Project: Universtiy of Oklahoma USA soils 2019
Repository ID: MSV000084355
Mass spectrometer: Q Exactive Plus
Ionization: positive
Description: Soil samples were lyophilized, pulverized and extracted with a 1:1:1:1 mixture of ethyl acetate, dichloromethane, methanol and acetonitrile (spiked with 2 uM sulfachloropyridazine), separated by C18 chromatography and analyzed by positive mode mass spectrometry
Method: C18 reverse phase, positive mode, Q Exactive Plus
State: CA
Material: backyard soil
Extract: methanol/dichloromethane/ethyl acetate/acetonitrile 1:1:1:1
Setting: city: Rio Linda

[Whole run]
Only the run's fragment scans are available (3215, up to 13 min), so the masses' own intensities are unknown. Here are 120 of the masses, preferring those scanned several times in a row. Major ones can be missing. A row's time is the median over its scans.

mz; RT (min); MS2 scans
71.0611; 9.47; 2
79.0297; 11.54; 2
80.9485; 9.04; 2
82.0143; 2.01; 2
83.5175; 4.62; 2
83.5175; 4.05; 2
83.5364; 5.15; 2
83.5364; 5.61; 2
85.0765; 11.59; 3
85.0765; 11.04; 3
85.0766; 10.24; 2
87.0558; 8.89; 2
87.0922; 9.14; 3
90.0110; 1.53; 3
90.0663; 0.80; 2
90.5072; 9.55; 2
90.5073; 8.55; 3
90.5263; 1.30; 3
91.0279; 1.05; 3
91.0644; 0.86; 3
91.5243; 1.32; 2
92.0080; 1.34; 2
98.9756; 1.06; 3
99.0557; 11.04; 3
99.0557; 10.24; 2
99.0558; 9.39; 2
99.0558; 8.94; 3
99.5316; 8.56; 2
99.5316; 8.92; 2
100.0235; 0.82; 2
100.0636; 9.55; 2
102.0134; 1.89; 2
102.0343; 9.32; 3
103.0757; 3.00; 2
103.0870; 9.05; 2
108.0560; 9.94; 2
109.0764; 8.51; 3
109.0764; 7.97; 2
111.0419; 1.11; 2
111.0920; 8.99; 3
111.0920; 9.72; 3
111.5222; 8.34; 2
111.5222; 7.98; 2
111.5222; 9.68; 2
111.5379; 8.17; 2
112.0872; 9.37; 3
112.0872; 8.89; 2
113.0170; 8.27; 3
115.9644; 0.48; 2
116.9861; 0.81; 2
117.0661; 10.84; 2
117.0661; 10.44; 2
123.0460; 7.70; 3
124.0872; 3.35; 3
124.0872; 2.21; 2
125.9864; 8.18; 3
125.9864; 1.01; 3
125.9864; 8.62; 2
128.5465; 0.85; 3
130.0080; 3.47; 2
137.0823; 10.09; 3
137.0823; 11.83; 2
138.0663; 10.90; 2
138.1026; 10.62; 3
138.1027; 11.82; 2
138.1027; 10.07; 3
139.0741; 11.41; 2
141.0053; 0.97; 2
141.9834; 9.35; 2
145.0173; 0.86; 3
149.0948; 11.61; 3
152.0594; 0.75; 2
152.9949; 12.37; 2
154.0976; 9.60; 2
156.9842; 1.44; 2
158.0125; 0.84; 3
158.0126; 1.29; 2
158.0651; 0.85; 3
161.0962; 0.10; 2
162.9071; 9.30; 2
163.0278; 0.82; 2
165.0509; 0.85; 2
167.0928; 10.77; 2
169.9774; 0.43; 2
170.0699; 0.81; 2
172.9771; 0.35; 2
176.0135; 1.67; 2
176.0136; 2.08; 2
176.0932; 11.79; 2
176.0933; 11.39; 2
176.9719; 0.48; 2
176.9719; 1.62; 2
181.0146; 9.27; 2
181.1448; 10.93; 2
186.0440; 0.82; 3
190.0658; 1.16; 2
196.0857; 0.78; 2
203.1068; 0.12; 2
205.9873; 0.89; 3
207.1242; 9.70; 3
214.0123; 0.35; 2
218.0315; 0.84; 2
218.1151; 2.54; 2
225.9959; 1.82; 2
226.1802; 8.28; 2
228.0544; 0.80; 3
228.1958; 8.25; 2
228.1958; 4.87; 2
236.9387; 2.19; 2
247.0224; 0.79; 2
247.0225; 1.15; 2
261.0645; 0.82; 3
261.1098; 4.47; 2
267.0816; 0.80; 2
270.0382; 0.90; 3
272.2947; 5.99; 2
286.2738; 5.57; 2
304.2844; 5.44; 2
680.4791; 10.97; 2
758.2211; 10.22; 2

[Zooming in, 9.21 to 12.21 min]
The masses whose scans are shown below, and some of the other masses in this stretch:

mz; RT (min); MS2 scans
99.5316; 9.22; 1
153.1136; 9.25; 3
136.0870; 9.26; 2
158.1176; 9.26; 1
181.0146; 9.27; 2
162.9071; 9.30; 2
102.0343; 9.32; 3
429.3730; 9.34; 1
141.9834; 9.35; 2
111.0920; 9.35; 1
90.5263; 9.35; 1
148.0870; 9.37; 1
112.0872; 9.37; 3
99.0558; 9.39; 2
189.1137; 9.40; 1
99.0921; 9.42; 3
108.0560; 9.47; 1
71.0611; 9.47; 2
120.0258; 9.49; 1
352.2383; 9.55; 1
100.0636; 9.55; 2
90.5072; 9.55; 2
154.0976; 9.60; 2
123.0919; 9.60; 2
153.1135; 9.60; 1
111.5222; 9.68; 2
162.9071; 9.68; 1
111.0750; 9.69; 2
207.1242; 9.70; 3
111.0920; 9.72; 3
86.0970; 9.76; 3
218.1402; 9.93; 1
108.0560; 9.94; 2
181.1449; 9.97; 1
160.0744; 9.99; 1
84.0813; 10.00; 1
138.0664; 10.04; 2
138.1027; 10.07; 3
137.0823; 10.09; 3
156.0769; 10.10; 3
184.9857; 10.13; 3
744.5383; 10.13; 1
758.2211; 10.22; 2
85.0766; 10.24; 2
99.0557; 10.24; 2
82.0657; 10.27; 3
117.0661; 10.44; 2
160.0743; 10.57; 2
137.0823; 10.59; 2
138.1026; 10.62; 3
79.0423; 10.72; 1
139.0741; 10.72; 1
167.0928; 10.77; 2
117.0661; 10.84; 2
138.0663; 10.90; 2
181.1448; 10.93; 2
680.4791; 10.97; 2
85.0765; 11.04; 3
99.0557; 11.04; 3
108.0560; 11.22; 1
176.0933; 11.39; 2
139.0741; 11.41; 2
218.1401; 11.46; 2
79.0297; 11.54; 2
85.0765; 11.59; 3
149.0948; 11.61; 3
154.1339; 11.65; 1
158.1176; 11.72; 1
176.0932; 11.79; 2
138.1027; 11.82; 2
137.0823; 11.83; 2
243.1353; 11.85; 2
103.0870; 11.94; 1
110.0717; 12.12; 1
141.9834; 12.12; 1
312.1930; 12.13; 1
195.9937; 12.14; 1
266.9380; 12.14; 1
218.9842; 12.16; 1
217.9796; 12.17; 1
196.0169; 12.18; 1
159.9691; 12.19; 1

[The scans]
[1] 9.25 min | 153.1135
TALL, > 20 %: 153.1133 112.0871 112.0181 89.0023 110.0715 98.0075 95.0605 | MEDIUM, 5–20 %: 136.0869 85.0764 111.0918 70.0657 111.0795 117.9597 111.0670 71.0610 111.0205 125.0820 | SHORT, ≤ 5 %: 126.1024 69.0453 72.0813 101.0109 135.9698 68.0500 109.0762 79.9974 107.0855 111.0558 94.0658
Ion formula C7H13N4+; adduct and structure open. Confidence 0.97.
Annotated peaks:
153.1133 precursor
136.0869 C7H10N3+ (loss of NH3)
126.1024 C6H12N3+ (loss of HCN)
125.0820 C5H9N4+ (loss of C2H4)
112.0871 C5H10N3+ (loss of C2H3N)
111.0918 C6H11N2+ (loss of CH2N2)
111.0670 C4H7N4+ (loss of C3H6)
110.0715 C5H8N3+ (loss of C2H5N)
109.0762 C6H9N2+ (loss of CH4N2)
95.0605 C5H7N2+ (loss of C2H6N2)
85.0764 C4H9N2+ (loss of C3H4N2)
72.0813 C4H10N+ (loss of C3H3N3)
71.0610 C3H7N2+ (loss of C4H6N2)
70.0657 C4H8N+ (loss of C3H5N3)
69.0453 C3H5N2+ (loss of C4H8N2)
68.0500 C4H6N+ (loss of C3H7N3)

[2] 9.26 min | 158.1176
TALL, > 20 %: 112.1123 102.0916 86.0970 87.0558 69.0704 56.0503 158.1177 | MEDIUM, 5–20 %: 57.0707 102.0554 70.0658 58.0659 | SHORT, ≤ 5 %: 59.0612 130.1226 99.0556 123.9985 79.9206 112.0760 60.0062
C8H16NO2+; most likely C8H15NO2 as [M+H]+. No structure assigned. Confidence 0.93. Class: Carboxylic acids and derivatives.
Annotated peaks:
158.1177 precursor
130.1226 C7H16NO+ (loss of CO)
112.1123 C7H14N+ (loss of CH2O2)
102.0916 C5H12NO+ (loss of C3H4O)
102.0554 C4H8NO2+ (loss of C4H8)
86.0970 C5H12N+ (loss of C3H4O2)
70.0658 C4H8N+ (loss of C4H8O2)
69.0704 C5H9+ (loss of C3H7NO2)
58.0659 C3H8N+
57.0707 C4H9+
56.0503 C3H6N+

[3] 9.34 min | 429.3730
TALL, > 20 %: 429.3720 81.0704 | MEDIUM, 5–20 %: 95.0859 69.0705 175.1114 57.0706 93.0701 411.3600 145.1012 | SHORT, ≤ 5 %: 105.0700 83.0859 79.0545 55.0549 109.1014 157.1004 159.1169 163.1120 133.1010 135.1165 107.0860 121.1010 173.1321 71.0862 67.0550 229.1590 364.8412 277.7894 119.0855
C29H49O2+; most likely C29H48O2 as [M+H]+. No structure assigned. Confidence 0.93. Class: Steroids and steroid derivatives.
Candidates for C29H48O2 [M+H]+, with the chance of each:
CCC(CCC(C)C1CCC2C3C(=O)C=C4CC(O)CCC4(C)C3CCC12C)C(C)C: 0.46
Stigmastane-3,6-dione, CCC(CCC(C)C1CCC2C3CC(=O)C4CC(=O)CCC4(C)C3CCC12C)C(C)C: 0.08
CCC(CCC(C)C1CCC2C3C(C=O)=C4CC(O)CCC4(C)C3CCC12C)C(C)C: 0.04
CCC(CCC(C)C1CCC2C3C(=O)C(=O)C4CCCCC4(C)C3CCC12C)C(C)C: 0.03
not listed: 0.39
Annotated peaks:
429.3720 precursor
229.1590 C16H21O+
175.1114 C12H15O+
173.1321 C13H17+
163.1120 C11H15O+
159.1169 C12H15+
145.1012 C11H13+
135.1165 C10H15+
133.1010 C10H13+
121.1010 C9H13+
119.0855 C9H11+
109.1014 C8H13+
107.0860 C8H11+
105.0700 C8H9+
95.0859 C7H11+
93.0701 C7H9+
83.0859 C6H11+
81.0704 C6H9+
79.0545 C6H7+
71.0862 C5H11+
69.0705 C5H9+
67.0550 C5H7+
57.0706 C4H9+
55.0549 C4H7+

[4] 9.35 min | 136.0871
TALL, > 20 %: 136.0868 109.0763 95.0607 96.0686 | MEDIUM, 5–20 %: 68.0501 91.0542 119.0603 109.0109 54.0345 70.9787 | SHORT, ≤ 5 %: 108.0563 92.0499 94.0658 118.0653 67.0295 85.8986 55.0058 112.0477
Ion formula C7H10N3+; adduct and structure open. Confidence 1.00.
Annotated peaks:
136.0868 precursor
119.0603 C7H7N2+ (loss of NH3)
109.0763 C6H9N2+ (loss of HCN)
108.0563 C5H6N3+ (loss of C2H4)
95.0607 C5H7N2+ (loss of C2H3N)
94.0658 C6H8N+ (loss of CH2N2)
92.0499 C6H6N+ (loss of CH4N2)
68.0501 C4H6N+ (loss of C3H4N2)
54.0345 C3H4N+ (loss of C4H6N2)

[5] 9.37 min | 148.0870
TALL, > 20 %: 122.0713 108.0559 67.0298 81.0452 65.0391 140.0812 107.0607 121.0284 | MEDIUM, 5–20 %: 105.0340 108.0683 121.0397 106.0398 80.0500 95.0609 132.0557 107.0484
Tentative composition C8H10N3+. Confidence 0.61.
Annotated peaks:
132.0557 C7H6N3+ (loss of CH4)
122.0713 C6H8N3+ (loss of C2H2)
108.0683 C6H8N2+•
108.0559 C5H6N3+ (loss of C3H4)
107.0607 C6H7N2+ (loss of C2H3N)
107.0484 C5H5N3+•
106.0398 C5H4N3+ (loss of C3H6)
95.0609 C5H7N2+ (loss of C3H3N)
81.0452 C4H5N2+ (loss of C4H5N)
80.0500 C5H6N+ (loss of C3H4N2)
67.0298 C3H3N2+ (loss of C5H7N)
65.0391 C5H5+ (loss of C3H5N3)

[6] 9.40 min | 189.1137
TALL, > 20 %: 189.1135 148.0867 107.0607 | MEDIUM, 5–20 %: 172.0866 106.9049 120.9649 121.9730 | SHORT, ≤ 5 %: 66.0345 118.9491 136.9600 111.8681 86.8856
Ion formula C10H13N4+; adduct and structure open. Confidence 1.00.
Annotated peaks:
189.1135 precursor
172.0866 C10H10N3+ (loss of NH3)
148.0867 C8H10N3+ (loss of C2H3N)
107.0607 C6H7N2+ (loss of C4H6N2)
66.0345 C4H4N+

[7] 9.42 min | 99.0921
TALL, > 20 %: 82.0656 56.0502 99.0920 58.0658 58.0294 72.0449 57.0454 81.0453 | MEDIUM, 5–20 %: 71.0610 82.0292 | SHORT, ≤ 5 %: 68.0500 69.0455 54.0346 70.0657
Ion formula C5H11N2+; adduct and structure open. Confidence 0.99.
Annotated peaks:
99.0920 precursor
82.0656 C5H8N+ (loss of NH3)
71.0610 C3H7N2+ (loss of C2H4)
58.0658 C3H8N+ (loss of C2H3N)
57.0454 C2H5N2+ (loss of C3H6)
56.0502 C3H6N+ (loss of C2H5N)

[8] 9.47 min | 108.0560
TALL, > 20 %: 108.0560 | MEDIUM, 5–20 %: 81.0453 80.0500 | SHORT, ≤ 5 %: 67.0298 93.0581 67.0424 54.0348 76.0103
C5H6N3+; most likely C5H5N3 as [M+H]+. No structure assigned. Confidence 0.90.
Candidates for C5H5N3 [M+H]+, with the chance of each:
1-Methyl-1H-imidazole-4-carbonitrile, Cn1cnc(C#N)c1: 0.04
3-methylpyrazole-1-carbonitrile, Cc1ccn(C#N)n1: 0.04
1-methylimidazole-2-carbonitrile, Cn1ccnc1C#N: 0.04
not listed: 0.88
Annotated peaks:
108.0560 precursor
81.0453 C4H5N2+ (loss of HCN)
67.0298 C3H3N2+ (loss of C2H3N)
54.0348 C3H4N+ (loss of C2H2N2)

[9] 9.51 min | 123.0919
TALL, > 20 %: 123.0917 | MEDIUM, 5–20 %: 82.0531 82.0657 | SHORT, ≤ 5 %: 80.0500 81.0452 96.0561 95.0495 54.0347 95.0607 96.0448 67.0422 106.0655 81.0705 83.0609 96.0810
Ion formula C7H11N2+; adduct and structure open. Confidence 1.00.
Annotated peaks:
123.0917 precursor
106.0655 C7H8N+ (loss of NH3)
96.0810 C6H10N+ (loss of HCN)
95.0607 C5H7N2+ (loss of C2H4)
83.0609 C4H7N2+ (loss of C3H4)
82.0657 C5H8N+ (loss of C2H3N)
81.0705 C6H9+ (loss of CH2N2)
81.0452 C4H5N2+ (loss of C3H6)
80.0500 C5H6N+ (loss of C2H5N)
54.0347 C3H4N+ (loss of C4H7N)

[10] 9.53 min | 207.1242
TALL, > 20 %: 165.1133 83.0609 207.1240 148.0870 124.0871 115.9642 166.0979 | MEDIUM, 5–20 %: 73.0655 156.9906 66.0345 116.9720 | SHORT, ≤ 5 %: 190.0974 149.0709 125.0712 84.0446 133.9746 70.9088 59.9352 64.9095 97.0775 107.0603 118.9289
Ion formula C10H15N4O+; adduct and structure open. Confidence 0.95.
Annotated peaks:
207.1240 precursor
190.0974 C10H12N3O+ (loss of NH3)
166.0979 C8H12N3O+ (loss of C2H3N)
165.1133 C8H13N4+ (loss of C2H2O)
149.0709 C8H9N2O+ (loss of C2H6N2)
148.0870 C8H10N3+ (loss of C2H5NO)
125.0712 C6H9N2O+ (loss of C4H6N2)
124.0871 C6H10N3+ (loss of C4H5NO)
83.0609 C4H7N2+
73.0655 C4H9O+
66.0345 C4H4N+

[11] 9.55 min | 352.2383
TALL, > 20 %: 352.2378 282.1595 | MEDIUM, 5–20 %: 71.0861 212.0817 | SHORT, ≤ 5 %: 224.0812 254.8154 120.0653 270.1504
C22H29N3O, seen as [M+H]+; assigned to CCC(C)(C)c1cc(-n2nc3ccccc3n2)c(O)c(C(C)(C)CC)c1. Confidence 0.94. Class: Azoles.
Candidates for C22H29N3O [M+H]+, with the chance of each:
CCC(C)(C)c1cc(-n2nc3ccccc3n2)c(O)c(C(C)(C)CC)c1: 0.94
not listed: 0.06
Annotated peaks:
352.2378 precursor
282.1595 C17H20N3O+ (loss of C5H10)
212.0817 C12H10N3O+
71.0861 C5H11+

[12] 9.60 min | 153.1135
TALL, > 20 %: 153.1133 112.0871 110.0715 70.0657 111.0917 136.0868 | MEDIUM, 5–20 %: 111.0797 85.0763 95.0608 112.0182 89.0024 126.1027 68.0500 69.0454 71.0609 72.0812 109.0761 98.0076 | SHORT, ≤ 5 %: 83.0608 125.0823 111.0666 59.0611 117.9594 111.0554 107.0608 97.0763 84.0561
Ion formula C7H13N4+; adduct and structure open. Confidence 1.00.
Annotated peaks:
153.1133 precursor
136.0868 C7H10N3+ (loss of NH3)
126.1027 C6H12N3+ (loss of HCN)
125.0823 C5H9N4+ (loss of C2H4)
112.0871 C5H10N3+ (loss of C2H3N)
111.0917 C6H11N2+ (loss of CH2N2)
111.0666 C4H7N4+ (loss of C3H6)
110.0715 C5H8N3+ (loss of C2H5N)
109.0761 C6H9N2+ (loss of CH4N2)
95.0608 C5H7N2+ (loss of C2H6N2)
85.0763 C4H9N2+ (loss of C3H4N2)
83.0608 C4H7N2+ (loss of C3H6N2)
72.0812 C4H10N+ (loss of C3H3N3)
71.0609 C3H7N2+ (loss of C4H6N2)
70.0657 C4H8N+ (loss of C3H5N3)
69.0454 C3H5N2+ (loss of C4H8N2)
68.0500 C4H6N+ (loss of C3H7N3)
59.0611 C2H7N2+ (loss of C5H6N2)

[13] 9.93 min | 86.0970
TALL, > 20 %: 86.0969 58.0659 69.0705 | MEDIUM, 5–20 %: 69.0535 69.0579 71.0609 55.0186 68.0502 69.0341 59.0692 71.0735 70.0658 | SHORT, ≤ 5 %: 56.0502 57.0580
C5H12N+; most likely C5H11N as [M+H]+. No structure assigned. Confidence 0.78.
Candidates for C5H11N [M+H]+, with the chance of each:
pentan-3-imine, CCC(=N)CC: 0.06
pentan-2-imine, CCCC(C)=N: 0.04
not listed: 0.90
Annotated peaks:
86.0969 precursor
70.0658 C4H8N+ (loss of CH4)
69.0705 C5H9+ (loss of NH3)
58.0659 C3H8N+ (loss of C2H4)

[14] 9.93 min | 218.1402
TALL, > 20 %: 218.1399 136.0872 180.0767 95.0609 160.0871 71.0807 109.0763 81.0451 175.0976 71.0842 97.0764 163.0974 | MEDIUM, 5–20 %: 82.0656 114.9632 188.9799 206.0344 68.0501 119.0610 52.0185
Tentative composition C11H16N5+. Confidence 0.61.
Candidates for C11H15N5 [M+H]+, with the chance of each:
2-(3,5-dimethyl-1-pyrazolyl)-N,6-dimethyl-4-pyrimidinamine, CNc1cc(C)nc(-n2nc(C)cc2C)n1: 0.15
not listed: 0.85
Annotated peaks:
218.1399 precursor
175.0976 C9H11N4+ (loss of C2H5N)
163.0974 C8H11N4+ (loss of C3H5N)
160.0871 C9H10N3+ (loss of C2H6N2)
136.0872 C7H10N3+ (loss of C4H6N2)
119.0610 C7H7N2+ (loss of C4H9N3)
109.0763 C6H9N2+
97.0764 C5H9N2+
95.0609 C5H7N2+
82.0656 C5H8N+
81.0451 C4H5N2+
68.0501 C4H6N+
52.0185 C3H2N+

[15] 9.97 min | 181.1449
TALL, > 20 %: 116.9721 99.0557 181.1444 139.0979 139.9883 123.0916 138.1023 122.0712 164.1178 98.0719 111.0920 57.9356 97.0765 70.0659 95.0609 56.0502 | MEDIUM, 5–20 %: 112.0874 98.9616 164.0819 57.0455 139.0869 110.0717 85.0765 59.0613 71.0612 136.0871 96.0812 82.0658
Tentative composition C9H17N4+. Confidence 0.68.
Annotated peaks:
181.1444 precursor
164.1178 C9H14N3+ (loss of NH3)
139.0979 C6H11N4+ (loss of C3H6)
138.1023 C7H12N3+ (loss of C2H5N)
136.0871 C7H10N3+ (loss of C2H7N)
123.0916 C7H11N2+ (loss of C2H6N2)
122.0712 C6H8N3+ (loss of C3H9N)
112.0874 C5H10N3+ (loss of C4H7N)
111.0920 C6H11N2+ (loss of C3H6N2)
110.0717 C5H8N3+ (loss of C4H9N)
98.0719 C4H8N3+ (loss of C5H9N)
97.0765 C5H9N2+ (loss of C4H8N2)
96.0812 C6H10N+ (loss of C3H7N3)
95.0609 C5H7N2+ (loss of C4H10N2)
85.0765 C4H9N2+ (loss of C5H8N2)
82.0658 C5H8N+ (loss of C4H9N3)
71.0612 C3H7N2+
70.0659 C4H8N+
59.0613 C2H7N2+
57.0455 C2H5N2+
56.0502 C3H6N+

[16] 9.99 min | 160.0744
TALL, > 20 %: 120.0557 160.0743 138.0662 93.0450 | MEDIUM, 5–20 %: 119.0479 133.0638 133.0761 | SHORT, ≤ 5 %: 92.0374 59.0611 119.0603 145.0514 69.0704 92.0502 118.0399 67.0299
Neutral losses: HCN to 133.0638. Fragments with one fitting formula: 120.0557 C6H6N3+, 93.0450 C5H5N2+. No formula scored well. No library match.

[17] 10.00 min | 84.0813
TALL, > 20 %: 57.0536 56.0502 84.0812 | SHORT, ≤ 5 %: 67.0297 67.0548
C5H10N+; most likely C5H9N as [M+H]+. No structure assigned.

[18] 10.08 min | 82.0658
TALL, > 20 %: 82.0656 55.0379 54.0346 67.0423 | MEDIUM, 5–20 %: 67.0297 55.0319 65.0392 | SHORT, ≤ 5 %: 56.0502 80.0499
C5H8N+; most likely C5H7N as [M+H]+. No structure assigned.

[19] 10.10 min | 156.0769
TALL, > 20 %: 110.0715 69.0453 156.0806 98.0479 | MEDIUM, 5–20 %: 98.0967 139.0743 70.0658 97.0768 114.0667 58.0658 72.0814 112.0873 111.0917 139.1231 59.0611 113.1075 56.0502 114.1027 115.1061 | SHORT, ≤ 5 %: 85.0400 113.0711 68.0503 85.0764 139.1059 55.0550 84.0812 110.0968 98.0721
C6H10N3O2+; most likely C6H9N3O2 as [M+H]+. No structure assigned. Confidence 0.85.
Candidates for C6H9N3O2 [M+H]+, with the chance of each:
histidine, NC(Cc1c[nH]cn1)C(=O)O: 0.13
3-(1-Pyrazolyl)-alanine, NC(Cn1cccn1)C(=O)O: 0.07
2-(pyrazol-1-ylamino)propanoic acid, CC(Nn1cccn1)C(=O)O: 0.07
not listed: 0.73
Annotated peaks:
139.0743 C6H9N3O+•
114.0667 C4H8N3O+ (loss of C2H2O)
112.0873 C5H10N3+ (loss of CO2)
110.0715 C5H8N3+ (loss of CH2O2)
97.0768 C5H9N2+ (loss of CHNO2)
72.0814 C4H10N+ (loss of C2N2O2)
70.0658 C4H8N+ (loss of C2H2N2O2)
69.0453 C3H5N2+ (loss of C3H5NO2)
59.0611 C2H7N2+ (loss of C4H3NO2)
58.0658 C3H8N+ (loss of C3H2N2O2)
56.0502 C3H6N+

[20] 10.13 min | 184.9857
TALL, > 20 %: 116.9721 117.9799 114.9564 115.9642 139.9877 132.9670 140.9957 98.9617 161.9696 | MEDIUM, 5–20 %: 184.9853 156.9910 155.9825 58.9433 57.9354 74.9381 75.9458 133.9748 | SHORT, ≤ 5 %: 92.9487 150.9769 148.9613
Likely inorganic or metal-containing ion. Confidence 0.80.

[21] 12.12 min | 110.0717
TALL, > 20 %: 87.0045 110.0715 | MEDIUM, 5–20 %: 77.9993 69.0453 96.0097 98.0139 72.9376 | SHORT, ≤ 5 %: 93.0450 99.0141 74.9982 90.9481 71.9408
C5H8N3+; most likely C5H7N3 as [M+H]+. No structure assigned.

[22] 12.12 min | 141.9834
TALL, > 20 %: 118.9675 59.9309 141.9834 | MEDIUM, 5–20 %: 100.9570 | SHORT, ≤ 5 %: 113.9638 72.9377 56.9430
Likely inorganic or metal-containing ion. A better scan would help confirm this. Confidence 0.78.

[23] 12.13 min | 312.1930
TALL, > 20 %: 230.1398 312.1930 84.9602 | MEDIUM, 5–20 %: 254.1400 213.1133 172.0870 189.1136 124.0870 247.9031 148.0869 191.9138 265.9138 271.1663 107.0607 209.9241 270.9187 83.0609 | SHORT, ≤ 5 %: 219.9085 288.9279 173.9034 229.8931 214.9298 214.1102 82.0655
Fragments with one fitting formula: 148.0869 C8H10N3+, 124.0870 C6H10N3+, 107.0607 C6H7N2+, 83.0609 C4H7N2+. Formula candidates: C16H22N7+ 0.15. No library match.

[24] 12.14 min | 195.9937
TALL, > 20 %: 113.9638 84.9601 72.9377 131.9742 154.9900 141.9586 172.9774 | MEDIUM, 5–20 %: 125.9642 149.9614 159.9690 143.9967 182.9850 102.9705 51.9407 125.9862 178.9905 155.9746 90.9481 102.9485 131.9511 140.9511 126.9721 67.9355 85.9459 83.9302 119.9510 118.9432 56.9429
Likely inorganic or metal-containing ion. Confidence 0.80.

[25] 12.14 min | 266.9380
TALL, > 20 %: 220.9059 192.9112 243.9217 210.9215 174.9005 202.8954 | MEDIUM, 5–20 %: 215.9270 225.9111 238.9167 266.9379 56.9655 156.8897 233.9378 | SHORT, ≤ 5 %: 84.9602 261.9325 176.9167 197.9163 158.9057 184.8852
Likely inorganic or metal-containing ion. Confidence 0.80.

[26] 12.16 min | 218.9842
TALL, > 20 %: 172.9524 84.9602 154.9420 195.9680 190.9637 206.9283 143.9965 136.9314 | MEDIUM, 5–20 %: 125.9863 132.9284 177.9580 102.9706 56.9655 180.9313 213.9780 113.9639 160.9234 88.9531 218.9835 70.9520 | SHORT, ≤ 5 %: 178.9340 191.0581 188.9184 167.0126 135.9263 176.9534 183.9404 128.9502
Likely inorganic or metal-containing ion. Confidence 0.80.

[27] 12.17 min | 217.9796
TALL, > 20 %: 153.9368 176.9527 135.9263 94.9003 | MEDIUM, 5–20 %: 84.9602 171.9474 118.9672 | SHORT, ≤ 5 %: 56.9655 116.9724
Likely inorganic or metal-containing ion. Confidence 0.80.

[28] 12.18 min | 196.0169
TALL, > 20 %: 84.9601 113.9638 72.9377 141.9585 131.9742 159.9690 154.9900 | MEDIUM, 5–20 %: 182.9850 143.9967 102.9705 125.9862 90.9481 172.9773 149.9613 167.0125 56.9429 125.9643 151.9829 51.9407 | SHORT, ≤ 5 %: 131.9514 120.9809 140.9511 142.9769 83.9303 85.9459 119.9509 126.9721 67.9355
Likely inorganic or metal-containing ion. Confidence 0.80.

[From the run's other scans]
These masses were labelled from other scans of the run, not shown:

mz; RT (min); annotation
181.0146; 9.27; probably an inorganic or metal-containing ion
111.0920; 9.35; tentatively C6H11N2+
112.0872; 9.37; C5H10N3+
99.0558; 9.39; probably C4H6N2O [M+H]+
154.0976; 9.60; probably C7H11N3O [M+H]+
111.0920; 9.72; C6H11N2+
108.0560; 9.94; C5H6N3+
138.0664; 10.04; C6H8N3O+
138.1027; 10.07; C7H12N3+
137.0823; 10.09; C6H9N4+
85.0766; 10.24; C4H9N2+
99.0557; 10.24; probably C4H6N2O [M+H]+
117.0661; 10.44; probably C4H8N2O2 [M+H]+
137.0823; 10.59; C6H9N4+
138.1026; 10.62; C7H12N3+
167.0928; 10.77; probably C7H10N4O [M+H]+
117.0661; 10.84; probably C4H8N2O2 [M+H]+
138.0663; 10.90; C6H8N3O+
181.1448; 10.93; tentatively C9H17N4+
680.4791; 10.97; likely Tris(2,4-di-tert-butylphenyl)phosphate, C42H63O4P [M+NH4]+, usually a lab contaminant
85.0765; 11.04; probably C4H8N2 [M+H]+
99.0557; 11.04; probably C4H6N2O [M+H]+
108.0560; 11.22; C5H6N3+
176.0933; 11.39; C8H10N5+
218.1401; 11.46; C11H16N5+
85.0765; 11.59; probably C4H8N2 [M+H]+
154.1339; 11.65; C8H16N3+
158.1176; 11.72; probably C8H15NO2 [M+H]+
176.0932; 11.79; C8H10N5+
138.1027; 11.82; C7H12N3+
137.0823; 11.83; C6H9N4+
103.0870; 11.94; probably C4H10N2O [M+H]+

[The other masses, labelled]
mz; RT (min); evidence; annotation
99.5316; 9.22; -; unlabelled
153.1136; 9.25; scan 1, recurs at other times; C7H13N4+ (perhaps background, or a peak's tail)
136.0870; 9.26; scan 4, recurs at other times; C7H10N3+ (perhaps background, or a peak's tail)
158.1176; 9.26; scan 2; probably C8H15NO2 [M+H]+
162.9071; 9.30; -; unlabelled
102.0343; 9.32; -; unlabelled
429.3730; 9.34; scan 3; probably C29H48O2 [M+H]+
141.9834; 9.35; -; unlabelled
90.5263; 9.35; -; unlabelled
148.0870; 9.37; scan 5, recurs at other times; tentatively C8H10N3+ (perhaps background, or a peak's tail)
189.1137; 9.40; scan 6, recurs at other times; C10H13N4+ (perhaps background, or a peak's tail)
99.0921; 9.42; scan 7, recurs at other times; C5H11N2+ (perhaps background, or a peak's tail)
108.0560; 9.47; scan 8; probably C5H5N3 [M+H]+
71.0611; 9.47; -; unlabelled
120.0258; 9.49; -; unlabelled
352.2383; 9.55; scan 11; CCC(C)(C)c1cc(-n2nc3ccccc3n2)c(O)c(C(C)(C)CC)c1, C22H29N3O [M+H]+, usually a lab contaminant
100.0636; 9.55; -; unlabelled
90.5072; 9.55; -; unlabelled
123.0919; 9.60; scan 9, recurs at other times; C7H11N2+ (perhaps background, or a peak's tail)
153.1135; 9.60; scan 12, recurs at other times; C7H13N4+ (perhaps background, or a peak's tail)
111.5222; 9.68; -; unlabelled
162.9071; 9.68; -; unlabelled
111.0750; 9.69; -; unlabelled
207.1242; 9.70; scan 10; C10H15N4O+
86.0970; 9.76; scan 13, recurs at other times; probably C5H11N [M+H]+ (perhaps background, or a peak's tail)
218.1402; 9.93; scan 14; tentatively C11H16N5+
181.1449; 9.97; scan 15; tentatively C9H17N4+
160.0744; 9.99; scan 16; unlabelled
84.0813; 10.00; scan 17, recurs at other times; probably C5H9N [M+H]+ (perhaps background, or a peak's tail)
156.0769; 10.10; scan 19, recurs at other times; probably C6H9N3O2 [M+H]+ (perhaps background, or a peak's tail)
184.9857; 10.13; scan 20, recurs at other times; probably an inorganic or metal-containing ion (perhaps background, or a peak's tail)
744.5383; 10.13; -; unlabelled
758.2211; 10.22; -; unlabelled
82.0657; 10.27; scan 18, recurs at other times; probably C5H7N [M+H]+ (perhaps background, or a peak's tail)
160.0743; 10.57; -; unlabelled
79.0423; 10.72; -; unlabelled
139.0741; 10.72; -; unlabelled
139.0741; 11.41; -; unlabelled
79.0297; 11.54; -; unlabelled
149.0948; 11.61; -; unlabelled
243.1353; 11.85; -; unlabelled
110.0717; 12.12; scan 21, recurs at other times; probably C5H7N3 [M+H]+ (perhaps background, or a peak's tail)
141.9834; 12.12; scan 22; probably an inorganic or metal-containing ion
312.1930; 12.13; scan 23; unlabelled
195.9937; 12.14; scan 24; probably an inorganic or metal-containing ion
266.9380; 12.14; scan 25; probably an inorganic or metal-containing ion
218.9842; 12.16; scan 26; probably an inorganic or metal-containing ion
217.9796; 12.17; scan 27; probably an inorganic or metal-containing ion
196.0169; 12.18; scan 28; probably an inorganic or metal-containing ion
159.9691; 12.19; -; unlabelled